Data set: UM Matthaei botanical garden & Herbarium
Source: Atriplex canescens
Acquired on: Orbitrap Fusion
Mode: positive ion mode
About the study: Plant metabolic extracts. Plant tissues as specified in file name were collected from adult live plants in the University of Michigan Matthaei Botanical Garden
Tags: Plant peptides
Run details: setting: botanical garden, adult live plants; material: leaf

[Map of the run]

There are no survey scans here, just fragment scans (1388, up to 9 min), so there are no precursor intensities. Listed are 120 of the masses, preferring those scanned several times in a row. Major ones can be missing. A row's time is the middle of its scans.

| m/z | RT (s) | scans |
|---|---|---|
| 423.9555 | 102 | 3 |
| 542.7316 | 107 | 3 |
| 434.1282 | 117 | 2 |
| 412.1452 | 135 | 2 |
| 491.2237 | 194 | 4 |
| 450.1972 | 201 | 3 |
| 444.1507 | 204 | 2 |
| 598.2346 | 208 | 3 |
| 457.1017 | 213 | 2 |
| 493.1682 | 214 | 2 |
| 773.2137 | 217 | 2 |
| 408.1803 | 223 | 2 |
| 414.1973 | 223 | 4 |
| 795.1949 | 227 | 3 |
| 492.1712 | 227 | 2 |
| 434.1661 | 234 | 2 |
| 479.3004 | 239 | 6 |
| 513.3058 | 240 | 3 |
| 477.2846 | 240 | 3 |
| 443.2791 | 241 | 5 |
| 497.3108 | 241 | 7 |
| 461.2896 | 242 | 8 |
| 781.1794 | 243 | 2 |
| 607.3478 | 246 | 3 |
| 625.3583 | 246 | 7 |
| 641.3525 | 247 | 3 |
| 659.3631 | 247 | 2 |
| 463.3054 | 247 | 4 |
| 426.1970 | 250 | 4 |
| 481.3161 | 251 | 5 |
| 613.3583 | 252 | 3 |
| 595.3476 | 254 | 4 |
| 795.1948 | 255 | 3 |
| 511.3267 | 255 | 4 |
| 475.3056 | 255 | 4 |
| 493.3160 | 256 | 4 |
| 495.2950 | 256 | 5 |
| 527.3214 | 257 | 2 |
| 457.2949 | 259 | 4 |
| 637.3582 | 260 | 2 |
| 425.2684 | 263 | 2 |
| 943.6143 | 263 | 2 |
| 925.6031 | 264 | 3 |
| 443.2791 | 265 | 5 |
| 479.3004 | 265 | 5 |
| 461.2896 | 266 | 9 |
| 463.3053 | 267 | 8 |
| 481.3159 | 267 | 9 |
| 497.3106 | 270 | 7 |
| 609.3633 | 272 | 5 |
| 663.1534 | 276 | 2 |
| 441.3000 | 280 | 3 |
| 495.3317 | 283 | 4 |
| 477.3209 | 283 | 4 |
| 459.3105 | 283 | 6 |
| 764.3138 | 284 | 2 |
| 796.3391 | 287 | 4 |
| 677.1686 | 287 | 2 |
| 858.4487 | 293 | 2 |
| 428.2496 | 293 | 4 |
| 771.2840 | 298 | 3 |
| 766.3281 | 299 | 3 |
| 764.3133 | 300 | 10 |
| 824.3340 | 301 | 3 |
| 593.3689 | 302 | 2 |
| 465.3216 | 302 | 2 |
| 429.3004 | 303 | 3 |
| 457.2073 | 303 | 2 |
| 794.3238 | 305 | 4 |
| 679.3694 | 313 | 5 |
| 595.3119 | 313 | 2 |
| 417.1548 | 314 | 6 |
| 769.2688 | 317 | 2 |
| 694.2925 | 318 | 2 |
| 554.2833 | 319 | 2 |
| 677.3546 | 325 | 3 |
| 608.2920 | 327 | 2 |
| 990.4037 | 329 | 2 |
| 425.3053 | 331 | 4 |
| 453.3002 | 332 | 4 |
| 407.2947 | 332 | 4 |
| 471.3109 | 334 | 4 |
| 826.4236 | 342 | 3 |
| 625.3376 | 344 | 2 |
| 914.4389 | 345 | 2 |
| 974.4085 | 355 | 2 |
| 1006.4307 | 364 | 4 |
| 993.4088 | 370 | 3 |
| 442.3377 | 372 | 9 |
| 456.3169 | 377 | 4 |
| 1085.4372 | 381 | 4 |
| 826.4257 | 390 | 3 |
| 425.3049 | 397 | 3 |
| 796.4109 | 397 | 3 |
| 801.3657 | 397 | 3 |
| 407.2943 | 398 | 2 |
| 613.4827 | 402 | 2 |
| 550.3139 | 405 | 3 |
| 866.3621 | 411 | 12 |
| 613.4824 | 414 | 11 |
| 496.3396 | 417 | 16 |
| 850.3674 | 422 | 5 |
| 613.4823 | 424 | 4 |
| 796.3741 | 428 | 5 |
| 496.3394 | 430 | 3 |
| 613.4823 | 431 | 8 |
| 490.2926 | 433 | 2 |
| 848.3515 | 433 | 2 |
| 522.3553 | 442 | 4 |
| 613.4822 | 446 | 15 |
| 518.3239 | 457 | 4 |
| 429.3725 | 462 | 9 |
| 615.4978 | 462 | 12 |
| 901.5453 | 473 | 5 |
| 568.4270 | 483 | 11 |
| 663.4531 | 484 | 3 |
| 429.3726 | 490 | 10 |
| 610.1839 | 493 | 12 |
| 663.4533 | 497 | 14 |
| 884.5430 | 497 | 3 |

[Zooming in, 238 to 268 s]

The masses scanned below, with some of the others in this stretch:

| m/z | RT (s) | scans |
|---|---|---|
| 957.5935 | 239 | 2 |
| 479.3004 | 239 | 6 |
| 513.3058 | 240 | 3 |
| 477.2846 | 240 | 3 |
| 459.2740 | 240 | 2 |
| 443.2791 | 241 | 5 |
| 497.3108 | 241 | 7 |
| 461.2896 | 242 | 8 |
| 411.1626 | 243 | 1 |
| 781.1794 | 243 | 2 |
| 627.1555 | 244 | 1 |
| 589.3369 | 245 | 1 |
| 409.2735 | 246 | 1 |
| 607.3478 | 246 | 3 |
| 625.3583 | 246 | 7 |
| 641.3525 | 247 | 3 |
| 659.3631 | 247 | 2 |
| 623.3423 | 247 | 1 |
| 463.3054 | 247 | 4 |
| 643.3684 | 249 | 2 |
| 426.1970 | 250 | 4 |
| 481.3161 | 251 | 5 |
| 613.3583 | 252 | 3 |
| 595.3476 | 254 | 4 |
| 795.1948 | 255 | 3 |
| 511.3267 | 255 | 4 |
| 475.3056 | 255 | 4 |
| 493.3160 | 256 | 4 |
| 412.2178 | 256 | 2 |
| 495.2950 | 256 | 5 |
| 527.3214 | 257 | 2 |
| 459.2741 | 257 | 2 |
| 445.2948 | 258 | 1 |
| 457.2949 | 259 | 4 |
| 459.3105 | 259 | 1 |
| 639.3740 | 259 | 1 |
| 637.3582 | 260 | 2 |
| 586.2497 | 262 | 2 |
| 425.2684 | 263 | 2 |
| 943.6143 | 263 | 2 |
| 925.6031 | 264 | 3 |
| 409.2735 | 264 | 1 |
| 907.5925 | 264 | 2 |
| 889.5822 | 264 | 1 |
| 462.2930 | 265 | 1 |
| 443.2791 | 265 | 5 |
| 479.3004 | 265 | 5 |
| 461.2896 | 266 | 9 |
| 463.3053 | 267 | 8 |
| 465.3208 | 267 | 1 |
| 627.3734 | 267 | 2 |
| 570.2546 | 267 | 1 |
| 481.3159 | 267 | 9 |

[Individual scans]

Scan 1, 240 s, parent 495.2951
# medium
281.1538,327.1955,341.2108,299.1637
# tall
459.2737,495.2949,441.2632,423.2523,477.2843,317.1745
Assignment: Ion formula C27H43O8+; adduct and structure open. Class: Steroids and steroid derivatives.
Peak formulas, by exact mass:
m/z 317.1745 C19H25O4+ (C8H18O4 lost)
m/z 423.2523 C27H35O4+
m/z 441.2632 C27H37O5+ (3 H2O lost)
m/z 459.2737 C27H39O6+ (2 H2O lost)
m/z 477.2843 C27H41O7+ (H2O lost)
m/z 495.2949 C27H43O8+ (precursor)

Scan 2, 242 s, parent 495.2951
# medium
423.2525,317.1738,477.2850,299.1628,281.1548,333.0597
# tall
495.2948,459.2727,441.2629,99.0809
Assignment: Ion formula C27H43O8+; adduct and structure open.
Peak formulas, by exact mass:
m/z 99.0809 C6H11O+
m/z 317.1738 C19H25O4+ (C8H18O4 lost)
m/z 423.2525 C27H35O4+
m/z 441.2629 C27H37O5+ (3 H2O lost)
m/z 459.2727 C27H39O6+ (2 H2O lost)
m/z 477.2850 C27H41O7+ (H2O lost)
m/z 495.2948 C27H43O8+ (precursor)

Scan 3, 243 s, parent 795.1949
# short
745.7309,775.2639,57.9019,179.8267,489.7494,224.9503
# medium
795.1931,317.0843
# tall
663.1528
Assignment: Ion formula C33H40NaO21+; adduct and structure open.
Peak formulas, by exact mass:
m/z 317.0843 C11H18NaO9+
m/z 663.1528 C28H32NaO17+ (C5H8O4 lost)
m/z 795.1931 C33H40NaO21+ (precursor)

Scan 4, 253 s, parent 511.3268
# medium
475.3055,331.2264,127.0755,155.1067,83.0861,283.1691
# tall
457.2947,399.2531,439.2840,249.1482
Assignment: Level 3: C28H46O8 | [M+H]+ | CC(CC(O)C(C)(O)C1CCC2(O)C3=CC(=O)C4CC(O)C(O)CC4(C)C3CCC12C)C(C)(O)CO or isomer The isomer CC(CC(O)C(C)(O)C1CCC2(O)C3=C(CCC12C)C1(C)CC(O)C(O)CC1C(=O)C3)C(C)(O)CO fits about as well.
Peak formulas, by exact mass:
m/z 127.0755 C7H11O2+
m/z 155.1067 C9H15O2+
m/z 249.1482 C15H21O3+
m/z 331.2264 C21H31O3+ (C7H16O5 lost)
m/z 399.2531 C25H35O4+
m/z 439.2840 C28H39O4+
m/z 457.2947 C28H41O5+ (3 H2O lost)
m/z 475.3055 C28H43O6+ (2 H2O lost)

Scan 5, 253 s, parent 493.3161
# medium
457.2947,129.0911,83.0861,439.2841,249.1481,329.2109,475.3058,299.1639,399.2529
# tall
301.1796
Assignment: Comes out with scan 4, and together they fit one molecule, C28H46O8, as [M+H]+ there and [M+H-H2O]+ here. So this ion is probably C28H45O7+.
Peak formulas, by exact mass:
m/z 83.0861 C6H11+
m/z 129.0911 C7H13O2+
m/z 249.1481 C15H21O3+
m/z 301.1796 C19H25O3+ (C9H20O4 lost)
m/z 329.2109 C21H29O3+ (C7H16O4 lost)
m/z 399.2529 C25H35O4+
m/z 439.2841 C28H39O4+ (3 H2O lost)
m/z 457.2947 C28H41O5+ (2 H2O lost)
m/z 475.3058 C28H43O6+ (H2O lost)

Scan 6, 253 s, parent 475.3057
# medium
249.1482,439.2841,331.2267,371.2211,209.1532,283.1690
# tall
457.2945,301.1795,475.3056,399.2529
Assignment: Comes out with scan 4, and together they fit one molecule, C28H46O8, as [M+H]+ there and [M+H-2H2O]+ here. The ion is then C28H43O6+.
Peak formulas, by exact mass:
m/z 209.1532 C13H21O2+
m/z 249.1482 C15H21O3+
m/z 283.1690 C19H23O2+ (C9H20O4 lost)
m/z 301.1795 C19H25O3+ (C9H18O3 lost)
m/z 331.2267 C21H31O3+ (C7H12O3 lost)
m/z 371.2211 C23H31O4+ (C5H12O2 lost)
m/z 399.2529 C25H35O4+ (C3H8O2 lost)
m/z 439.2841 C28H39O4+ (2 H2O lost)
m/z 457.2945 C28H41O5+ (H2O lost)
m/z 475.3056 C28H43O6+ (precursor)

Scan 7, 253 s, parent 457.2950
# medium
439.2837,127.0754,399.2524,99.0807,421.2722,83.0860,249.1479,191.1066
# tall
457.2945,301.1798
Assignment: Ion formula C28H41O5+; adduct and structure open.
Peak formulas, by exact mass:
m/z 83.0860 C6H11+
m/z 99.0807 C6H11O+
m/z 127.0754 C7H11O2+
m/z 191.1066 C12H15O2+
m/z 249.1479 C15H21O3+
m/z 301.1798 C19H25O3+ (C9H16O2 lost)
m/z 399.2524 C25H35O4+ (C3H6O lost)
m/z 421.2722 C28H37O3+ (2 H2O lost)
m/z 439.2837 C28H39O4+ (H2O lost)
m/z 457.2945 C28H41O5+ (precursor)

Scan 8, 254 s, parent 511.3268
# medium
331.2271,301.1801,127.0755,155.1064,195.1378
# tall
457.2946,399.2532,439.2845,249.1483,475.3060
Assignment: Level 3: C28H46O8 | [M+H]+ | OC(CC(C)C(C)(O)CO)C(C)(O)C1CCC2(O)C3=CC(=O)C4CC(O)C(O)CC4(C)C3CCC12C or isomer.
Peak formulas, by exact mass:
m/z 127.0755 C7H11O2+
m/z 155.1064 C9H15O2+
m/z 249.1483 C15H21O3+
m/z 331.2271 C21H31O3+ (C7H16O5 lost)
m/z 399.2532 C25H35O4+
m/z 439.2845 C28H39O4+
m/z 457.2946 C28H41O5+ (3 H2O lost)
m/z 475.3060 C28H43O6+ (2 H2O lost)

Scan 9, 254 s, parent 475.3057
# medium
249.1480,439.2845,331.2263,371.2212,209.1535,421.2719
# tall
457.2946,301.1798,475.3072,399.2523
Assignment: Comes out with scan 4, and the two masses fit one molecule, C28H46O8, as [M+H]+ there and [M+H-2H2O]+ here. So this ion is probably C28H43O6+.
Peak formulas, by exact mass:
m/z 209.1535 C13H21O2+
m/z 249.1480 C15H21O3+
m/z 301.1798 C19H25O3+ (C9H18O3 lost)
m/z 331.2263 C21H31O3+ (C7H12O3 lost)
m/z 371.2212 C23H31O4+ (C5H12O2 lost)
m/z 399.2523 C25H35O4+ (C3H8O2 lost)
m/z 439.2845 C28H39O4+ (2 H2O lost)
m/z 457.2946 C28H41O5+ (H2O lost)
m/z 475.3072 C28H43O6+ (precursor)

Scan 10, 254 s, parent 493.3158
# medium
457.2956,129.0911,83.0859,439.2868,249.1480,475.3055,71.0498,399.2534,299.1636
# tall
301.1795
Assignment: Comes out with scan 4, and together they fit one molecule, C28H46O8, as [M+H]+ there and [M+H-H2O]+ here. Level 2: C28H46O8 | [M+H-H2O]+ | CC(CC(O)C(C)(O)C1CCC2(O)C3=CC(=O)C4CC(O)C(O)CC4(C)C3CCC12C)C(C)(O)CO.
Peak formulas, by exact mass:
m/z 83.0859 C6H11+
m/z 129.0911 C7H13O2+
m/z 301.1795 C19H25O3+ (C9H20O4 lost)
m/z 399.2534 C25H35O4+
m/z 439.2868 C28H39O4+ (3 H2O lost)
m/z 457.2956 C28H41O5+ (2 H2O lost)
m/z 475.3055 C28H43O6+ (H2O lost)

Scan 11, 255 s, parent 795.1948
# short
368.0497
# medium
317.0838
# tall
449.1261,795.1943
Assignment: Ion C33H40NaO21+, likely [M+Na]+ of C33H40O21; structure open.
Peak formulas, by exact mass:
m/z 317.0838 C11H18NaO9+
m/z 449.1261 C16H26NaO13+
m/z 795.1943 C33H40NaO21+ (precursor)

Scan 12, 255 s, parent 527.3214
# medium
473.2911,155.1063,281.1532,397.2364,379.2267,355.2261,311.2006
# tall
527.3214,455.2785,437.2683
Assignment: Ion C28H47O9+, likely [M+H]+ of C28H46O9; structure open. Class: Steroids and steroid derivatives.
Peak formulas, by exact mass:
m/z 155.1063 C9H15O2+
m/z 281.1532 C19H21O2+
m/z 379.2267 C25H31O3+
m/z 397.2364 C25H33O4+
m/z 437.2683 C28H37O4+
m/z 455.2785 C28H39O5+
m/z 473.2911 C28H41O6+ (3 H2O lost)
m/z 527.3214 C28H47O9+ (precursor)

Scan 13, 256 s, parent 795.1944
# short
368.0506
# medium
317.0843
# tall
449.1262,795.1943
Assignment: Ion C33H40NaO21+, likely [M+Na]+ of C33H40O21; structure open. Class: Flavonoids.
Peak formulas, by exact mass:
m/z 317.0843 C11H18NaO9+
m/z 449.1262 C16H26NaO13+
m/z 795.1943 C33H40NaO21+ (precursor)

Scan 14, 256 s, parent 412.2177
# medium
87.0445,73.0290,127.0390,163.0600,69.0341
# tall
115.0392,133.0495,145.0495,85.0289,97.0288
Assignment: Tentatively CC(C)=CCCOC1OC(COC2OCC(O)(CO)C2O)C(O)C(O)C1O or a related isomer (C17H30O10, [M+NH4]+). Class: Fatty Acyls.
Peak formulas, by exact mass:
m/z 69.0341 C4H5O+
m/z 73.0290 C3H5O2+
m/z 85.0289 C4H5O2+
m/z 87.0445 C4H7O2+
m/z 97.0288 C5H5O2+
m/z 115.0392 C5H7O3+
m/z 127.0390 C6H7O3+
m/z 133.0495 C5H9O4+
m/z 145.0495 C6H9O4+
m/z 163.0600 C6H11O5+

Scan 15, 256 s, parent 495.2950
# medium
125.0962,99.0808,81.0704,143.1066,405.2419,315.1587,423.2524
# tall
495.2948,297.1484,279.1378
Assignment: Ion C27H43O8+, likely [M+H]+ of C27H42O8; structure open.
Peak formulas, by exact mass:
m/z 81.0704 C6H9+
m/z 99.0808 C6H11O+
m/z 125.0962 C8H13O+
m/z 143.1066 C8H15O2+
m/z 405.2419 C27H33O3+
m/z 423.2524 C27H35O4+
m/z 495.2948 C27H43O8+ (precursor)

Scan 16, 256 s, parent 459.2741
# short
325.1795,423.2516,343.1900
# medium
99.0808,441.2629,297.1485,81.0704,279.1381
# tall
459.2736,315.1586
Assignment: Ion formula C27H39O6+; adduct and structure open. Class: Steroids and steroid derivatives.
Peak formulas, by exact mass:
m/z 81.0704 C6H9+
m/z 99.0808 C6H11O+
m/z 297.1485 C19H21O3+ (C8H18O3 lost)
m/z 315.1586 C19H23O4+ (C8H16O2 lost)
m/z 325.1795 C21H25O3+ (C6H14O3 lost)
m/z 343.1900 C21H27O4+ (C6H12O2 lost)
m/z 423.2516 C27H35O4+ (2 H2O lost)
m/z 441.2629 C27H37O5+ (H2O lost)
m/z 459.2736 C27H39O6+ (precursor)

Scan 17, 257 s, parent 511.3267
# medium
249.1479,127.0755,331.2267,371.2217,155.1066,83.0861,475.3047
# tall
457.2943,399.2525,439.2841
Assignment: Elutes with scan 10, and the two masses fit one molecule, C28H46O8, as [M+H-H2O]+ there and [M+H]+ here. [M+H]+ of C28H46O8; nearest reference CC(CC(O)C(C)(O)C1CCC2(O)C3=CC(=O)C4CC(O)C(O)CC4(C)C3CCC12C)C(C)(O)CO, or a close isomer. Alternative with the same formula: CC(CC(O)C(C)(O)C1CCC2(O)C3=C(CCC12C)C1(C)CC(O)C(O)CC1C(=O)C3)C(C)(O)CO.
Peak formulas, by exact mass:
m/z 127.0755 C7H11O2+
m/z 155.1066 C9H15O2+
m/z 249.1479 C15H21O3+
m/z 331.2267 C21H31O3+ (C7H16O5 lost)
m/z 399.2525 C25H35O4+
m/z 439.2841 C28H39O4+
m/z 457.2943 C28H41O5+ (3 H2O lost)
m/z 475.3047 C28H43O6+ (2 H2O lost)

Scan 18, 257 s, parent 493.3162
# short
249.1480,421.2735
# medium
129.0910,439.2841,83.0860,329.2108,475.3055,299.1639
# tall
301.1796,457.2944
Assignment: Elutes with scan 4, and the two masses fit one molecule, C28H46O8, as [M+H]+ there and [M+H-H2O]+ here. [M+H-H2O]+ of C28H46O8; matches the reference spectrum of CC(CC(O)C(C)(O)C1CCC2(O)C3=CC(=O)C4CC(O)C(O)CC4(C)C3CCC12C)C(C)(O)CO.
Peak formulas, by exact mass:
m/z 83.0860 C6H11+
m/z 129.0910 C7H13O2+
m/z 301.1796 C19H25O3+ (C9H20O4 lost)
m/z 329.2108 C21H29O3+ (C7H16O4 lost)
m/z 421.2735 C28H37O3+
m/z 439.2841 C28H39O4+ (3 H2O lost)
m/z 457.2944 C28H41O5+ (2 H2O lost)
m/z 475.3055 C28H43O6+ (H2O lost)

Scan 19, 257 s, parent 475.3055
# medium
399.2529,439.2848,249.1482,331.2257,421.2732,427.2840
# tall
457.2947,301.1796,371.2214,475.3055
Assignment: Appears at about the same time as scan 10, and the two masses fit one molecule, C28H46O8, as [M+H-H2O]+ there and [M+H-2H2O]+ here. The ion is then C28H43O6+.
Peak formulas, by exact mass:
m/z 249.1482 C15H21O3+
m/z 301.1796 C19H25O3+ (C9H18O3 lost)
m/z 331.2257 C21H31O3+ (C7H12O3 lost)
m/z 371.2214 C23H31O4+ (C5H12O2 lost)
m/z 399.2529 C25H35O4+ (C3H8O2 lost)
m/z 421.2732 C28H37O3+ (3 H2O lost)
m/z 427.2840 C27H39O4+ (CH4O2 lost)
m/z 439.2848 C28H39O4+ (2 H2O lost)
m/z 457.2947 C28H41O5+ (H2O lost)
m/z 475.3055 C28H43O6+ (precursor)

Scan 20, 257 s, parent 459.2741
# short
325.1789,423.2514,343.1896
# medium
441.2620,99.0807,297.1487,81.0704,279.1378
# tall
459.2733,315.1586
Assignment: Ion formula C27H39O6+; adduct and structure open.
Peak formulas, by exact mass:
m/z 81.0704 C6H9+
m/z 99.0807 C6H11O+
m/z 297.1487 C19H21O3+ (C8H18O3 lost)
m/z 315.1586 C19H23O4+ (C8H16O2 lost)
m/z 325.1789 C21H25O3+ (C6H14O3 lost)
m/z 343.1896 C21H27O4+ (C6H12O2 lost)
m/z 423.2514 C27H35O4+ (2 H2O lost)
m/z 441.2620 C27H37O5+ (H2O lost)
m/z 459.2733 C27H39O6+ (precursor)

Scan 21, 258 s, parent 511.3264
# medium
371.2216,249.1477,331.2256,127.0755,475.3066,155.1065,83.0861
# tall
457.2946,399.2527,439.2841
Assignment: Appears at about the same time as scan 10, and the two masses fit one molecule, C28H46O8, as [M+H-H2O]+ there and [M+H]+ here. [M+H]+ of C28H46O8; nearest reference CC(CC(O)C(C)(O)C1CCC2(O)C3=CC(=O)C4CC(O)C(O)CC4(C)C3CCC12C)C(C)(O)CO, or a close isomer. The spectrum does not separate it from CC(CC(O)C(C)(O)C1CCC2(O)C3=C(CCC12C)C1(C)CC(O)C(O)CC1C(=O)C3)C(C)(O)CO.
Peak formulas, by exact mass:
m/z 127.0755 C7H11O2+
m/z 155.1065 C9H15O2+
m/z 249.1477 C15H21O3+
m/z 331.2256 C21H31O3+ (C7H16O5 lost)
m/z 399.2527 C25H35O4+
m/z 439.2841 C28H39O4+
m/z 457.2946 C28H41O5+ (3 H2O lost)
m/z 475.3066 C28H43O6+ (2 H2O lost)

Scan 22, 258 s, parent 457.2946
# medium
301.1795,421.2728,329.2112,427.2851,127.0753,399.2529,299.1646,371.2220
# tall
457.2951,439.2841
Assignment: Ion formula C28H41O5+; adduct and structure open.
Peak formulas, by exact mass:
m/z 127.0753 C7H11O2+
m/z 299.1646 C19H23O3+ (C9H18O2 lost)
m/z 301.1795 C19H25O3+ (C9H16O2 lost)
m/z 329.2112 C21H29O3+ (C7H12O2 lost)
m/z 371.2220 C23H31O4+ (C5H10O lost)
m/z 399.2529 C25H35O4+ (C3H6O lost)
m/z 421.2728 C28H37O3+ (2 H2O lost)
m/z 427.2851 C27H39O4+ (CH2O lost)
m/z 439.2841 C28H39O4+ (H2O lost)
m/z 457.2951 C28H41O5+ (precursor)

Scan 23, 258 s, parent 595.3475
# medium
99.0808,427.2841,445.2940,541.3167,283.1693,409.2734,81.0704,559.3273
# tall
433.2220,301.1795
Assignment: Tentatively CC(C)(O)CCC(O)C(C)(O)C1CCC2(O)C3=CC(=O)C4CC(OC5OCC(O)C(O)C5O)C(O)CC4(C)C3CCC12C or a related isomer (C32H52O11, [M+H-H2O]+).
Peak formulas, by exact mass:
m/z 81.0704 C6H9+
m/z 99.0808 C6H11O+
m/z 283.1693 C19H23O2+
m/z 301.1795 C19H25O3+
m/z 427.2841 C27H39O4+ (C5H12O6 lost)
m/z 433.2220 C24H33O7+ (C8H18O3 lost)
m/z 445.2940 C27H41O5+ (C5H10O5 lost)
m/z 541.3167 C32H45O7+ (3 H2O lost)
m/z 559.3273 C32H47O8+ (2 H2O lost)
Structure candidates for C32H52O11 [M+H-H2O]+, most likely first:
CC(C)(O)CCC(O)C(C)(O)C1CCC2(O)C3=CC(=O)C4CC(OC5OCC(O)C(O)C5O)C(O)CC4(C)C3CCC12C 13%
not listed 87%

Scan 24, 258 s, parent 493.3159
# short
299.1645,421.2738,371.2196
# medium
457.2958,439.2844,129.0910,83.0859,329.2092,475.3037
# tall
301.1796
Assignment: Elutes with scan 4, and the two masses fit one molecule, C28H46O8, as [M+H]+ there and [M+H-H2O]+ here. The ion is then C28H45O7+.
Peak formulas, by exact mass:
m/z 83.0859 C6H11+
m/z 129.0910 C7H13O2+
m/z 301.1796 C19H25O3+ (C9H20O4 lost)
m/z 421.2738 C28H37O3+
m/z 439.2844 C28H39O4+ (3 H2O lost)
m/z 457.2958 C28H41O5+ (2 H2O lost)
m/z 475.3037 C28H43O6+ (H2O lost)

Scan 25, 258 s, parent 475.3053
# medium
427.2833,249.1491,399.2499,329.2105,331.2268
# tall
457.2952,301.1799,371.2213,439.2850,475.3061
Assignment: Appears at about the same time as scan 10, and the two masses fit one molecule, C28H46O8, as [M+H-H2O]+ there and [M+H-2H2O]+ here. That would make the ion C28H43O6+.
Peak formulas, by exact mass:
m/z 249.1491 C15H21O3+
m/z 301.1799 C19H25O3+ (C9H18O3 lost)
m/z 329.2105 C21H29O3+ (C7H14O3 lost)
m/z 331.2268 C21H31O3+ (C7H12O3 lost)
m/z 371.2213 C23H31O4+ (C5H12O2 lost)
m/z 427.2833 C27H39O4+ (CH4O2 lost)
m/z 439.2850 C28H39O4+ (2 H2O lost)
m/z 457.2952 C28H41O5+ (H2O lost)
m/z 475.3061 C28H43O6+ (precursor)

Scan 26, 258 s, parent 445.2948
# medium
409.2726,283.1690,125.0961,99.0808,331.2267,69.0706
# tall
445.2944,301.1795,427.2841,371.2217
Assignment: Ion formula C27H41O5+; adduct and structure open.
Peak formulas, by exact mass:
m/z 69.0706 C5H9+
m/z 99.0808 C6H11O+
m/z 125.0961 C8H13O+
m/z 283.1690 C19H23O2+ (C8H18O3 lost)
m/z 301.1795 C19H25O3+ (C8H16O2 lost)
m/z 331.2267 C21H31O3+ (C6H10O2 lost)
m/z 371.2217 C23H31O4+ (C4H10O lost)
m/z 409.2726 C27H37O3+ (2 H2O lost)
m/z 427.2841 C27H39O4+ (H2O lost)
m/z 445.2944 C27H41O5+ (precursor)

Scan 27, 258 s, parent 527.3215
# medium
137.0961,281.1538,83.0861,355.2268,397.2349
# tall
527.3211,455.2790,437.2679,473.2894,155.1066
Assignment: Ion C28H47O9+, likely [M+H]+ of C28H46O9; structure open.
Peak formulas, by exact mass:
m/z 83.0861 C6H11+
m/z 137.0961 C9H13O+
m/z 155.1066 C9H15O2+
m/z 281.1538 C19H21O2+
m/z 437.2679 C28H37O4+
m/z 455.2790 C28H39O5+
m/z 473.2894 C28H41O6+ (3 H2O lost)
m/z 527.3211 C28H47O9+ (precursor)

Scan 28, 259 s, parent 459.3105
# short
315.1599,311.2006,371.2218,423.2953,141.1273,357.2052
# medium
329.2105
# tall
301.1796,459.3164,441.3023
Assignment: Ion formula C28H43O5+; adduct and structure open. Class: Steroids and steroid derivatives.
Peak formulas, by exact mass:
m/z 141.1273 C9H17O+
m/z 301.1796 C19H25O3+ (C9H18O2 lost)
m/z 311.2006 C21H27O2+ (C7H16O3 lost)
m/z 315.1599 C19H23O4+ (C9H20O lost)
m/z 329.2105 C21H29O3+ (C7H14O2 lost)
m/z 357.2052 C22H29O4+ (C6H14O lost)
m/z 371.2218 C23H31O4+ (C5H12O lost)
m/z 441.3023 C28H41O4+ (H2O lost)
m/z 459.3164 C28H43O5+ (precursor)

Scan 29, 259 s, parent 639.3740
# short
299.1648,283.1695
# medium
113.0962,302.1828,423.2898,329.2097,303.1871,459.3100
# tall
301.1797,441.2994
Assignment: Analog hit: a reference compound | CC(C)(CCC(O)C(C)(O)C1CCC2(O)C3=CC(=O)C4CC(O)C(O)CC4(C)C3CCC12C)OC1OC(CO)C(O)C(O)C1O | [M+H-H2O]+ | delta +14.0157 | +CH2. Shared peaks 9, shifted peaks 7. Ion formula C34H55O11+. Likely change: one more CH2 (methylated form or homolog). The formula is firmer than the structure.
Peak formulas, by exact mass:
m/z 113.0962 C7H13O+
m/z 283.1695 C19H23O2+
m/z 299.1648 C19H23O3+
m/z 301.1797 C19H25O3+
m/z 441.2994 C28H41O4+ (C6H14O7 lost)
m/z 459.3100 C28H43O5+ (C6H12O6 lost)

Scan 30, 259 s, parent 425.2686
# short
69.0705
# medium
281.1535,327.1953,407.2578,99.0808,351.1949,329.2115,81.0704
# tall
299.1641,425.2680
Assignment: Ion formula C27H37O4+; adduct and structure open.
Peak formulas, by exact mass:
m/z 69.0705 C5H9+
m/z 81.0704 C6H9+
m/z 99.0808 C6H11O+
m/z 281.1535 C19H21O2+ (C8H16O2 lost)
m/z 299.1641 C19H23O3+ (C8H14O lost)
m/z 327.1953 C21H27O3+ (C6H10O lost)
m/z 329.2115 C21H29O3+ (C6H8O lost)
m/z 351.1949 C23H27O3+ (C4H10O lost)
m/z 407.2578 C27H35O3+ (H2O lost)
m/z 425.2680 C27H37O4+ (precursor)

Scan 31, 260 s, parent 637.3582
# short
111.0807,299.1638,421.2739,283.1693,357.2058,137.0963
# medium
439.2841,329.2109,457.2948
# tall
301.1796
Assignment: Level 3: related to the [M+H-H2O]+ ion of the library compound, CC(C)(CCC(O)C(C)(O)C1CCC2(O)C3=CC(=O)C4CC(O)C(O)CC4(C)C3CCC12C)OC1OC(CO)C(O)C(O)C1O, with +C (+12.0000 Da). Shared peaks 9, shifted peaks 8. Ion formula C34H53O11+. The formula is firmer than the structure.
Peak formulas, by exact mass:
m/z 111.0807 C7H11O+
m/z 137.0963 C9H13O+
m/z 283.1693 C19H23O2+
m/z 299.1638 C19H23O3+
m/z 301.1796 C19H25O3+
m/z 329.2109 C21H29O3+
m/z 439.2841 C28H39O4+ (C6H14O7 lost)
m/z 457.2948 C28H41O5+ (C6H12O6 lost)

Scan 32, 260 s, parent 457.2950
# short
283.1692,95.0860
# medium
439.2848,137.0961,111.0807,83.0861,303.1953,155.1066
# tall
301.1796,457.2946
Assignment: Ion formula C28H41O5+; adduct and structure open.
Peak formulas, by exact mass:
m/z 83.0861 C6H11+
m/z 95.0860 C7H11+
m/z 111.0807 C7H11O+
m/z 137.0961 C9H13O+
m/z 155.1066 C9H15O2+
m/z 283.1692 C19H23O2+ (C9H18O3 lost)
m/z 301.1796 C19H25O3+ (C9H16O2 lost)
m/z 303.1953 C19H27O3+ (C9H14O2 lost)
m/z 439.2848 C28H39O4+ (H2O lost)
m/z 457.2946 C28H41O5+ (precursor)

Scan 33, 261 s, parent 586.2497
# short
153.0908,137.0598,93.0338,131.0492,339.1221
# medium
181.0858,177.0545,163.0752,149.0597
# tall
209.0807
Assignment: Tentatively Citrusin B, COc1cc(C(O)C(CO)Oc2c(OC)cc(C=CCO)cc2OC)ccc1OC1OC(CO)C(O)C(O)C1O or a related isomer (C27H36O13, [M+NH4]+).
Peak formulas, by exact mass:
m/z 93.0338 C6H5O+
m/z 131.0492 C9H7O+
m/z 137.0598 C8H9O2+
m/z 149.0597 C9H9O2+
m/z 153.0908 C9H13O2+
m/z 163.0752 C10H11O2+
m/z 177.0545 C10H9O3+
m/z 181.0858 C10H13O3+
m/z 209.0807 C11H13O4+
Structure candidates for C27H36O13 [M+NH4]+, most likely first:
Citrusin B, COc1cc(C(O)C(CO)Oc2c(OC)cc(C=CCO)cc2OC)ccc1OC1OC(CO)C(O)C(O)C1O 30%
Guaiacylglycerol beta-sinapyl ether 7-O-glucoside, COc1cc(C(OC2OC(CO)C(O)C(O)C2O)C(CO)Oc2c(OC)cc(C=CCO)cc2OC)ccc1O 11%
COc1cc(C(O)C(CO)Oc2c(OC)cc(C=CCOC3OC(CO)C(O)C(O)C3O)cc2OC)ccc1O 3%
not listed 56%

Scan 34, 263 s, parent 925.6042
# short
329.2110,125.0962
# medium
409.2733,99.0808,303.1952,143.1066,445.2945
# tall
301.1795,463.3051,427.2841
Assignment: Ion formula C54H85O12+; adduct and structure open.
Peak formulas, by exact mass:
m/z 99.0808 C6H11O+
m/z 125.0962 C8H13O+
m/z 143.1066 C8H15O2+
m/z 301.1795 C19H25O3+
m/z 303.1952 C19H27O3+
m/z 329.2110 C21H29O3+
m/z 409.2733 C27H37O3+
m/z 427.2841 C27H39O4+
m/z 445.2945 C27H41O5+
m/z 463.3051 C27H43O6+
Structure candidates for C27H42O6 [2M+H]+, most likely first:
CC(C)(O)CCC(O)C(C)(O)C1CCC2C3=CC(=O)C4CC(O)C(O)CC4(C)C3=CCC21C 19%
shidasterone, CC1(C)CCC(C(C)(O)C2CCC3(O)C4=CC(=O)C5CC(O)C(O)CC5(C)C4CCC23C)O1 9%
CC(C)(O)CCC(O)C(C)(O)C1CCC2(O)C3=CC(=O)C4CC=C(O)CC4(C)C3CCC12C 7%
not listed 65%

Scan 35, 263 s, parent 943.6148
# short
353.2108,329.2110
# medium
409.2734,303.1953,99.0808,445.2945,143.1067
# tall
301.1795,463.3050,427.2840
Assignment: Tentative composition C54H87O13+. This ion alone may not settle the call.
Peak formulas, by exact mass:
m/z 99.0808 C6H11O+
m/z 143.1067 C8H15O2+
m/z 301.1795 C19H25O3+
m/z 303.1953 C19H27O3+
m/z 329.2110 C21H29O3+
m/z 353.2108 C23H29O3+
m/z 409.2734 C27H37O3+
m/z 427.2840 C27H39O4+
m/z 445.2945 C27H41O5+
m/z 463.3050 C27H43O6+

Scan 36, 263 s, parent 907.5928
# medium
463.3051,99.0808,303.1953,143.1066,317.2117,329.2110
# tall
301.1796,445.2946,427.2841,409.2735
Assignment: Ion formula C54H83O11+; adduct and structure open. This ion alone may not settle the call.
Peak formulas, by exact mass:
m/z 99.0808 C6H11O+
m/z 143.1066 C8H15O2+
m/z 301.1796 C19H25O3+
m/z 303.1953 C19H27O3+
m/z 317.2117 C20H29O3+
m/z 329.2110 C21H29O3+
m/z 409.2735 C27H37O3+
m/z 427.2841 C27H39O4+
m/z 445.2946 C27H41O5+
m/z 463.3051 C27H43O6+

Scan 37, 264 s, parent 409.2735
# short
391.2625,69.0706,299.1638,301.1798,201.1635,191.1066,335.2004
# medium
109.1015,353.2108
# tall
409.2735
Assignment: Ion formula C27H37O3+; adduct and structure open.
Peak formulas, by exact mass:
m/z 69.0706 C5H9+
m/z 109.1015 C8H13+
m/z 191.1066 C12H15O2+
m/z 201.1635 C15H21+
m/z 299.1638 C19H23O3+ (C8H14 lost)
m/z 301.1798 C19H25O3+ (C8H12 lost)
m/z 335.2004 C23H27O2+ (C4H10O lost)
m/z 353.2108 C23H29O3+ (C4H8 lost)
m/z 391.2625 C27H35O2+ (H2O lost)
m/z 409.2735 C27H37O3+ (precursor)

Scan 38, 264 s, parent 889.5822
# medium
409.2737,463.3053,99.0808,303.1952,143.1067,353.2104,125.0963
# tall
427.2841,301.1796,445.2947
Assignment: Fragments with one fitting formula: 125.0963 C8H13O+, 99.0808 C6H11O+. No confident formula. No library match.

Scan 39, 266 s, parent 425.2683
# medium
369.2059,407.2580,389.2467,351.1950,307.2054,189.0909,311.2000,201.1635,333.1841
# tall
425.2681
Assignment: Ion formula C27H37O4+; adduct and structure open. Possibly formed in the source.
Peak formulas, by exact mass:
m/z 189.0909 C12H13O2+
m/z 201.1635 C15H21+
m/z 307.2054 C22H27O+ (C5H10O3 lost)
m/z 311.2000 C21H27O2+ (C6H10O2 lost)
m/z 351.1950 C23H27O3+ (C4H10O lost)
m/z 369.2059 C23H29O4+ (C4H8 lost)
m/z 389.2467 C27H33O2+ (2 H2O lost)
m/z 407.2580 C27H35O3+ (H2O lost)
m/z 425.2681 C27H37O4+ (precursor)

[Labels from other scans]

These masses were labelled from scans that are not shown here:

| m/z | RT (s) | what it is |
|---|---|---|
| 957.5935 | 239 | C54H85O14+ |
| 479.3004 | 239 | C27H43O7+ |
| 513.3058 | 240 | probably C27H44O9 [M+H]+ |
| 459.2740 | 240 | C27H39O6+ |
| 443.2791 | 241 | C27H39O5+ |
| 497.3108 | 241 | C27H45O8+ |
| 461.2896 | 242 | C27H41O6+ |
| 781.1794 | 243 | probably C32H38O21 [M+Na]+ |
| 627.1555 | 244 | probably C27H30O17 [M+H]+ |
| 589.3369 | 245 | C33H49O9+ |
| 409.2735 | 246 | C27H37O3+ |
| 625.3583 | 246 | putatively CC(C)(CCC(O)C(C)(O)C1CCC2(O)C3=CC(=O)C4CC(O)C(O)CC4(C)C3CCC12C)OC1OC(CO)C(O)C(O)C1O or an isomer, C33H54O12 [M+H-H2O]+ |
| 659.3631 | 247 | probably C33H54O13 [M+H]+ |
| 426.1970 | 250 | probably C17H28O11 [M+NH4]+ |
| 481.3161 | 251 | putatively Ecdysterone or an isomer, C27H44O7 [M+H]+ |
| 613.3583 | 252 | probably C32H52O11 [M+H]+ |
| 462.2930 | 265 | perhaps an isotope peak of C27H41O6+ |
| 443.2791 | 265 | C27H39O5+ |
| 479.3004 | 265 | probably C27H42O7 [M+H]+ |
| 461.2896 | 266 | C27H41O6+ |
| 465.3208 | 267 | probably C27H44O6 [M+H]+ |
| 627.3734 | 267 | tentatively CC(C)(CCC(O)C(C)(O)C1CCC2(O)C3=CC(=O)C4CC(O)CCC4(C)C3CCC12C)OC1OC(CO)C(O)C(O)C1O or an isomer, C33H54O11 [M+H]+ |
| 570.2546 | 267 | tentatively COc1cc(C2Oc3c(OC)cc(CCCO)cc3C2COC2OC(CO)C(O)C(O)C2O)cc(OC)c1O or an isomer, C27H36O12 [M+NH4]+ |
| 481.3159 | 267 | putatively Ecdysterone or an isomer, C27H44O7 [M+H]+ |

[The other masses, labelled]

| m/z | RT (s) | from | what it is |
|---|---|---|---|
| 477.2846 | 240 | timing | probably [M+H-2H2O]+ of the molecule that gives 513.3058 (C27H44O9) |
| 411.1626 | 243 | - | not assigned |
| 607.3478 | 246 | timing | probably [M+H-2H2O]+ of the molecule that gives 625.3583 (C33H54O12) |
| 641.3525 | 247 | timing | probably [M+H-H2O]+ of the molecule that gives 659.3631 (C33H54O13) |
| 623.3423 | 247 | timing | probably [M+H-2H2O]+ of the molecule that gives 659.3631 (C33H54O13) |
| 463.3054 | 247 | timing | probably [M+H-H2O]+ of the molecule that gives 481.3161 (putatively Ecdysterone or an isomer) |
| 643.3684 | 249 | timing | probably [M+H]+ of the molecule that gives 625.3583 (C33H54O12) |
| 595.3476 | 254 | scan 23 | tentatively CC(C)(O)CCC(O)C(C)(O)C1CCC2(O)C3=CC(=O)C4CC(OC5OCC(O)C(O)C5O)C(O)CC4(C)C3CCC12C or an isomer, C32H52O11 [M+H-H2O]+ |
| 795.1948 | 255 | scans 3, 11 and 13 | probably C33H40O21 [M+Na]+ |
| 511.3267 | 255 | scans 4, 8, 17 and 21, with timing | probably [M+H]+ of the molecule that gives 493.3160 (C28H46O8) |
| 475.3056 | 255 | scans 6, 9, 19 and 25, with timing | probably [M+H-2H2O]+ of the molecule that gives 493.3160 (C28H46O8) |
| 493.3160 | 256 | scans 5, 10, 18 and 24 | putatively CC(CC(O)C(C)(O)C1CCC2(O)C3=CC(=O)C4CC(O)C(O)CC4(C)C3CCC12C)C(C)(O)CO, C28H46O8 [M+H-H2O]+ |
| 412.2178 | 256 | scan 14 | tentatively CC(C)=CCCOC1OC(COC2OCC(O)(CO)C2O)C(O)C(O)C1O or an isomer, C17H30O10 [M+NH4]+ |
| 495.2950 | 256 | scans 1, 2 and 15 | probably C27H42O8 [M+H]+ |
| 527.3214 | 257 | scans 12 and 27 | probably C28H46O9 [M+H]+ |
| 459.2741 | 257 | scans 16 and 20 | C27H39O6+ |
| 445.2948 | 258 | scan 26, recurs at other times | C27H41O5+ (perhaps background, or a peak's tail) |
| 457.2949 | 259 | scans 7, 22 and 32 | C28H41O5+ |
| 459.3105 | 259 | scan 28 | C28H43O5+ |
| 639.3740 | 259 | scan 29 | C34H55O11+ |
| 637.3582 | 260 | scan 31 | C34H53O11+ |
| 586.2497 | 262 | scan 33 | tentatively Citrusin B or an isomer, C27H36O13 [M+NH4]+ |
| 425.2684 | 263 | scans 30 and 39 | C27H37O4+ |
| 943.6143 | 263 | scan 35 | tentatively C54H87O13+ |
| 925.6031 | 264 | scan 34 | C54H85O12+ |
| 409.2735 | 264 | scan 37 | C27H37O3+ |
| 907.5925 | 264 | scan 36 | probably C54H83O11+ |
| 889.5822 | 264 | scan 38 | not assigned |
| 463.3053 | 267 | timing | probably [M+H-H2O]+ of the molecule that gives 481.3159 (putatively Ecdysterone or an isomer) |

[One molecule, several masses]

- At 240 s, 2 masses probably come from one molecule, C27H44O9: 513.3058 [M+H]+ and 477.2846 [M+H-2H2O]+.
- At 246 s, 3 masses probably come from one molecule, putatively CC(C)(CCC(O)C(C)(O)C1CCC2(O)C3=CC(=O)C4CC(O)C(O)CC4(C)C3CCC12C)OC1OC(CO)C(O)C(O)C1O or an isomer (C33H54O12): 625.3583 [M+H-H2O]+, 643.3684 [M+H]+ and 607.3478 [M+H-2H2O]+.
- At 247 s, 3 masses probably come from one molecule, C33H54O13: 659.3631 [M+H]+, 641.3525 [M+H-H2O]+ and 623.3423 [M+H-2H2O]+.
- At 251 s, 2 masses probably come from one molecule, putatively Ecdysterone or an isomer (C27H44O7): 481.3161 [M+H]+ and 463.3054 [M+H-H2O]+.
- At 256 s, 3 masses probably come from one molecule, putatively CC(CC(O)C(C)(O)C1CCC2(O)C3=CC(=O)C4CC(O)C(O)CC4(C)C3CCC12C)C(C)(O)CO (C28H46O8): 493.3160 [M+H-H2O]+, 511.3267 [M+H]+ and 475.3056 [M+H-2H2O]+.
- At 267 s, 2 masses probably come from one molecule, putatively Ecdysterone or an isomer (C27H44O7): 481.3159 [M+H]+ and 463.3053 [M+H-H2O]+.